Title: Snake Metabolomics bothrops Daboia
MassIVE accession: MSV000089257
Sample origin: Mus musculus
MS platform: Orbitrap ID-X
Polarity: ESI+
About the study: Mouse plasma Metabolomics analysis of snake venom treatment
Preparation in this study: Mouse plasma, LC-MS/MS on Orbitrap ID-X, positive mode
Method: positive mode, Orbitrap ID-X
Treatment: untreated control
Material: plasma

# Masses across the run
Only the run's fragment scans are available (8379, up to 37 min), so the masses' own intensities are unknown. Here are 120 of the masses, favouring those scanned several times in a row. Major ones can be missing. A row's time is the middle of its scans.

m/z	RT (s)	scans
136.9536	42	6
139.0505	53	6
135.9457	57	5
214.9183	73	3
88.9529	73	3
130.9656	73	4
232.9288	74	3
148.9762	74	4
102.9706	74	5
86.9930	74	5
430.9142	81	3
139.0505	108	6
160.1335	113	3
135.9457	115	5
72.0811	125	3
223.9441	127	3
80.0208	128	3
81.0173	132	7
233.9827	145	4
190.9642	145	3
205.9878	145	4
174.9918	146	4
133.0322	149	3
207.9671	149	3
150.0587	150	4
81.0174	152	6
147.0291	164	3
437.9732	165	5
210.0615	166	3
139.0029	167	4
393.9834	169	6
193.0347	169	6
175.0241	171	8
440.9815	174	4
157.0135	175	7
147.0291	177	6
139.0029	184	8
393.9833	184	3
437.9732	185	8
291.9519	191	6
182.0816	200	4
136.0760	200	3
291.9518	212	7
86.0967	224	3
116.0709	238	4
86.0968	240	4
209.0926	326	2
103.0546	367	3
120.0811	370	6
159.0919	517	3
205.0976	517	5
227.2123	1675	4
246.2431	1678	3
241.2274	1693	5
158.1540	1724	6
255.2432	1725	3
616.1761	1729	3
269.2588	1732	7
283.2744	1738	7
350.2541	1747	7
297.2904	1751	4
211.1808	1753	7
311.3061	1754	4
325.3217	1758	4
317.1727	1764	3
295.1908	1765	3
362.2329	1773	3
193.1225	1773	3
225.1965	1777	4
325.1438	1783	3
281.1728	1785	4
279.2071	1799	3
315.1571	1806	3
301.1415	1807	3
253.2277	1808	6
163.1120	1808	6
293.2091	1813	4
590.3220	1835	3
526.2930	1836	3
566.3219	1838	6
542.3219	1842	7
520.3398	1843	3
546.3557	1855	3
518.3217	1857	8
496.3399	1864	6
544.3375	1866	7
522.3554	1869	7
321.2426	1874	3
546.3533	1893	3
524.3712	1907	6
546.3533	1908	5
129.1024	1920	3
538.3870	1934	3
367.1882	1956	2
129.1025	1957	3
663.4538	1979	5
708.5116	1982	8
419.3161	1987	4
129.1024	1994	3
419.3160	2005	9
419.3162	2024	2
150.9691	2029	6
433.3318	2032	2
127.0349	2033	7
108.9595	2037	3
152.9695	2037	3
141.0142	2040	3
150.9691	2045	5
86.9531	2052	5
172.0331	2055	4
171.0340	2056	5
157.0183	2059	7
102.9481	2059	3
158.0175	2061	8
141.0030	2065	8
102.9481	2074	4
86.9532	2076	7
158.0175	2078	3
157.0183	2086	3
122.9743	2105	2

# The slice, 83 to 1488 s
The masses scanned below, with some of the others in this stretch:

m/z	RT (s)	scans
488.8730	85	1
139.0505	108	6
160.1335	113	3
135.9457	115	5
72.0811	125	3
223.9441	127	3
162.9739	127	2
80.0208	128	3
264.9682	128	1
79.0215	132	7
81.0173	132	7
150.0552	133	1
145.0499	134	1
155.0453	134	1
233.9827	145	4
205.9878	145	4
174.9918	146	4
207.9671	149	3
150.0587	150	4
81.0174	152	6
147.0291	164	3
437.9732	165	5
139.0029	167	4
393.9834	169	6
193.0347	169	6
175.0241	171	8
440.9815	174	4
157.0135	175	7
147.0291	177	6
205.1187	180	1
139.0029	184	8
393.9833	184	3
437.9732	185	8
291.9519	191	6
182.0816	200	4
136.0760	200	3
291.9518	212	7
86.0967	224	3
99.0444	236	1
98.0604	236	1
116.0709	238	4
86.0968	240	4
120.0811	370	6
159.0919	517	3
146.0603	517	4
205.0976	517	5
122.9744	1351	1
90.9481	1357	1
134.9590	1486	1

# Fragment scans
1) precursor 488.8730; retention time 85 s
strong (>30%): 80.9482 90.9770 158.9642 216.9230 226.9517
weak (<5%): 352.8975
Reads as inorganic or metal-containing ion.

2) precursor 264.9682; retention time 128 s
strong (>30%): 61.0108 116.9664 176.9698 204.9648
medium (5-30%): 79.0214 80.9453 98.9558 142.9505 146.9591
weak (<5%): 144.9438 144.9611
Reads as inorganic or metal-containing ion.

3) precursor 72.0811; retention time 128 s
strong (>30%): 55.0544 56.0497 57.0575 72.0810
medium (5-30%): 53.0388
Ion C4H10N+, likely [M+H]+ of C4H9N; structure open.
Peaks:
72.0810: C4H10N+ precursor
56.0497: C3H6N+ loss of CH4
55.0544: C4H7+ loss of NH3

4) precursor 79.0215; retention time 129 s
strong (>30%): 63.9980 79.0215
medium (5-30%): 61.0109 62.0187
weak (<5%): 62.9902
Best structure, with high confidence: Dimethyl sulfoxide, C[S+](C)[O-] (C2H6OS, [M+H]+).
Peaks:
79.0215: C2H7OS+ precursor
62.9902: CH3OS+ loss of CH4
61.0109: C2H5S+ loss of H2O
Chance of each structure for C2H6OS [M+H]+:
Dimethyl sulfoxide, C[S+](C)[O-] 0.90
not listed 0.10

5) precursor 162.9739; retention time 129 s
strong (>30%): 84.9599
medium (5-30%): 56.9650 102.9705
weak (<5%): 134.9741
Reads as inorganic or metal-containing ion.

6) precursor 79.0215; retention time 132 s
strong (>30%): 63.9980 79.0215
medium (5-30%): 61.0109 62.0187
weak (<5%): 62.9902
Best structure, with high confidence: Dimethyl sulfoxide, C[S+](C)[O-] (C2H6OS, [M+H]+).
Peaks:
79.0215: C2H7OS+ precursor
62.9902: CH3OS+ loss of CH4
61.0109: C2H5S+ loss of H2O
Chance of each structure for C2H6OS [M+H]+:
Dimethyl sulfoxide, C[S+](C)[O-] 0.90
not listed 0.10

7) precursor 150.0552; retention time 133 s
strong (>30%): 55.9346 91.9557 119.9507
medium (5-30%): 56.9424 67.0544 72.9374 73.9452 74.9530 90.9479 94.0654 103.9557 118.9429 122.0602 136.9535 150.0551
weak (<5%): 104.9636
Reads as inorganic or metal-containing ion.

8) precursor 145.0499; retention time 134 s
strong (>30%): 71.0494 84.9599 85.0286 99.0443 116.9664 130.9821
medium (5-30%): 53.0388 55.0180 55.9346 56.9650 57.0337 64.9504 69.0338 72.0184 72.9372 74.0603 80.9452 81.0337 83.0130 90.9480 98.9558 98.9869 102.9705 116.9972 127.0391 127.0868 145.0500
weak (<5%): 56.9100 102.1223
Ion formula C6H9O4+; adduct and structure open.
Peaks:
145.0500: C6H9O4+ precursor
127.0391: C6H7O3+ loss of H2O
99.0443: C5H7O2+ loss of CH2O2
85.0286: C4H5O2+ loss of C2H4O2
83.0130: C4H3O2+ loss of C2H6O2
81.0337: C5H5O+ loss of CH2O2 + H2O
71.0494: C4H7O+ loss of C2H2O3
69.0338: C4H5O+ loss of C2H4O3
57.0337: C3H5O+ loss of C3H4O3
55.0180: C3H3O+ loss of C3H6O3
53.0388: C4H5+ loss of C2H4O4

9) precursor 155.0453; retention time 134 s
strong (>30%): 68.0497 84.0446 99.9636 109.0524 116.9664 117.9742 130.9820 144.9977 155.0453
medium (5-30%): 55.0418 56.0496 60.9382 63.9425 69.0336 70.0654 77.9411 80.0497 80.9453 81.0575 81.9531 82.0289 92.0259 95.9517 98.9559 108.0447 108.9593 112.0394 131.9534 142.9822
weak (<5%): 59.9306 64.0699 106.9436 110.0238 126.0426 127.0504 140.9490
Best ion formula, uncertain: C6H7N2O3+. Much of the strong signal is not assigned to this ion.

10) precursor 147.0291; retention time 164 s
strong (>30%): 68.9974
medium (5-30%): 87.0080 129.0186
Ion formula C5H7O5+; adduct and structure open. May be an in-source fragment.
Peaks:
129.0186: C5H5O4+ loss of H2O
87.0080: C3H3O3+ loss of C2H4O2
68.9974: C3HO2+ loss of C2H6O3

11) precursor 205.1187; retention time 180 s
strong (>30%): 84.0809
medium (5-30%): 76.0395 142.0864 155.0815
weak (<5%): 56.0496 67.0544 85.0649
Ion C8H17N2O4+, likely [M+H]+ of C8H16N2O4; structure open. Likely class: Carboxylic acids and derivatives.
Peaks:
155.0815: C7H11N2O2+
142.0864: C7H12NO2+ loss of CH5NO2
85.0649: C5H9O+
84.0809: C5H10N+
76.0395: C2H6NO2+
67.0544: C5H7+
56.0496: C3H6N+
Chance of each structure for C8H16N2O4 [M+H]+:
6-amino-2-(methoxycarbonylamino)hexanoic acid, COC(=O)NC(CCCCN)C(=O)O 0.38
not listed 0.62

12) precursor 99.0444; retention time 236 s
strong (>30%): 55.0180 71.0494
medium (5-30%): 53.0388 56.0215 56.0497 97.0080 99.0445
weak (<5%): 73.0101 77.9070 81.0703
Ion formula C5H7O2+; adduct and structure open.
Peaks:
99.0445: C5H7O2+ precursor
71.0494: C4H7O+ loss of CO
55.0180: C3H3O+ loss of C2H4O
53.0388: C4H5+ loss of CH2O2
Chance of each structure:
Levulinic acid, CC(=O)CCC(=O)O as [M+H-H2O]+ 0.12
3-methylcyclobutane-1,2-dione, CC1CC(=O)C1=O as [M+H]+ 0.04
not listed 0.84

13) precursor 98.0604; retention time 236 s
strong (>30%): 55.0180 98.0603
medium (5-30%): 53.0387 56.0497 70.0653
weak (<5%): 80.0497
Ion formula C5H8NO+; adduct and structure open.
Peaks:
98.0603: C5H8NO+ precursor
80.0497: C5H6N+ loss of H2O
70.0653: C4H8N+ loss of CO
56.0497: C3H6N+ loss of C2H2O
55.0180: C3H3O+ loss of C2H5N
53.0387: C4H5+ loss of CH3NO

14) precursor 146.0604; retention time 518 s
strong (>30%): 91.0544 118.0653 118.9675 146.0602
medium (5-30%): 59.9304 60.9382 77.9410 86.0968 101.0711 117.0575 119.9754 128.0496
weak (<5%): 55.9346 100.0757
Ion formula C9H8NO+; adduct and structure open. May be an in-source fragment.
Peaks:
146.0602: C9H8NO+ precursor
128.0496: C9H6N+ loss of H2O
118.0653: C8H8N+ loss of CO
117.0575: C8H7N+•
91.0544: C7H7+ loss of C2HNO

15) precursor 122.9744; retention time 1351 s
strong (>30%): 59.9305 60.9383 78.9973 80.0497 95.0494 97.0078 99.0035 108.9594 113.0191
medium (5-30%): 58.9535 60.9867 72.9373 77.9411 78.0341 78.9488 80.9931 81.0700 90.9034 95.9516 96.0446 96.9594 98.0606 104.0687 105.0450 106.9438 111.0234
Unassigned.

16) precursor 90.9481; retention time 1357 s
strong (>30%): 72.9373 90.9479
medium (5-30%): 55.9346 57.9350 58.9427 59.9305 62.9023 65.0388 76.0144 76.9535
Precursor loses H2O to 72.9373.

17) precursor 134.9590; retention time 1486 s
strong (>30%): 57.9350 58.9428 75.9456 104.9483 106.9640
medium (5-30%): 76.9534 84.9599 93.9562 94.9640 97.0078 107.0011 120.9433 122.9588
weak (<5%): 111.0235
Reads as inorganic or metal-containing ion.

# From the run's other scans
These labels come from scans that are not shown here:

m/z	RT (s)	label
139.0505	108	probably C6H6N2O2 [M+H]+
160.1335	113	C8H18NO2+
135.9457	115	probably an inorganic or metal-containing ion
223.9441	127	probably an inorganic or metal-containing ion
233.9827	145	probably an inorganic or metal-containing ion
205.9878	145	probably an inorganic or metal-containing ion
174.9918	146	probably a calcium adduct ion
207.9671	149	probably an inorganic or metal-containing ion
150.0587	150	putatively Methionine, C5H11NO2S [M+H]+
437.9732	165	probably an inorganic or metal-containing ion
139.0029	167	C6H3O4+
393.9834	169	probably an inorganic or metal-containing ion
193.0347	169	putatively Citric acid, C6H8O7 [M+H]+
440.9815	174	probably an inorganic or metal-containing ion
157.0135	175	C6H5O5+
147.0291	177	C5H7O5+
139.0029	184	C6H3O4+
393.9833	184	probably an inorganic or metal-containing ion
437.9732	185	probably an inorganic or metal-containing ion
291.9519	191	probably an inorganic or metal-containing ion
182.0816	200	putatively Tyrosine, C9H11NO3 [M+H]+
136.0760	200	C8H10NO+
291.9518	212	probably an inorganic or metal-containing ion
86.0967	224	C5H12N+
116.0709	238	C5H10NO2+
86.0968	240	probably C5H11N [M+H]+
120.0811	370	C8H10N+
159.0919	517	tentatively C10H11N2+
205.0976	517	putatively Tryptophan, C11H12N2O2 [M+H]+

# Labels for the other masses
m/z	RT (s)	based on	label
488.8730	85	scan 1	probably an inorganic or metal-containing ion
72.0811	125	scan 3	probably C4H9N [M+H]+
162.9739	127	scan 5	probably an inorganic or metal-containing ion
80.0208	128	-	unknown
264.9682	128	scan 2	probably an inorganic or metal-containing ion
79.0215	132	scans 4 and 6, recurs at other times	Dimethyl sulfoxide, C2H6OS [M+H]+, usually a lab contaminant (perhaps background, or a peak's tail)
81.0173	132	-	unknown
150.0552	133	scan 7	probably an inorganic or metal-containing ion
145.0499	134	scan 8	C6H9O4+
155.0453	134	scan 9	tentatively C6H7N2O3+ (the spectrum may be mixed)
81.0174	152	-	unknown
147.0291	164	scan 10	C5H7O5+
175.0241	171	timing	probably [M+H-H2O]+ of the molecule that gives 193.0347 (putatively Citric acid)
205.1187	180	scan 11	probably C8H16N2O4 [M+H]+
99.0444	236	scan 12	C5H7O2+
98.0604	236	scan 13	C5H8NO+
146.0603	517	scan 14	C9H8NO+
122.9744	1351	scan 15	unknown
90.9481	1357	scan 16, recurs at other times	unknown (perhaps background, or a peak's tail)
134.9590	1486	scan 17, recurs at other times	probably an inorganic or metal-containing ion (perhaps background, or a peak's tail)

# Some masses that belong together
- At 169 s, 2 masses probably come from one molecule, putatively Citric acid (C6H8O7): 193.0347 [M+H]+ and 175.0241 [M+H-H2O]+.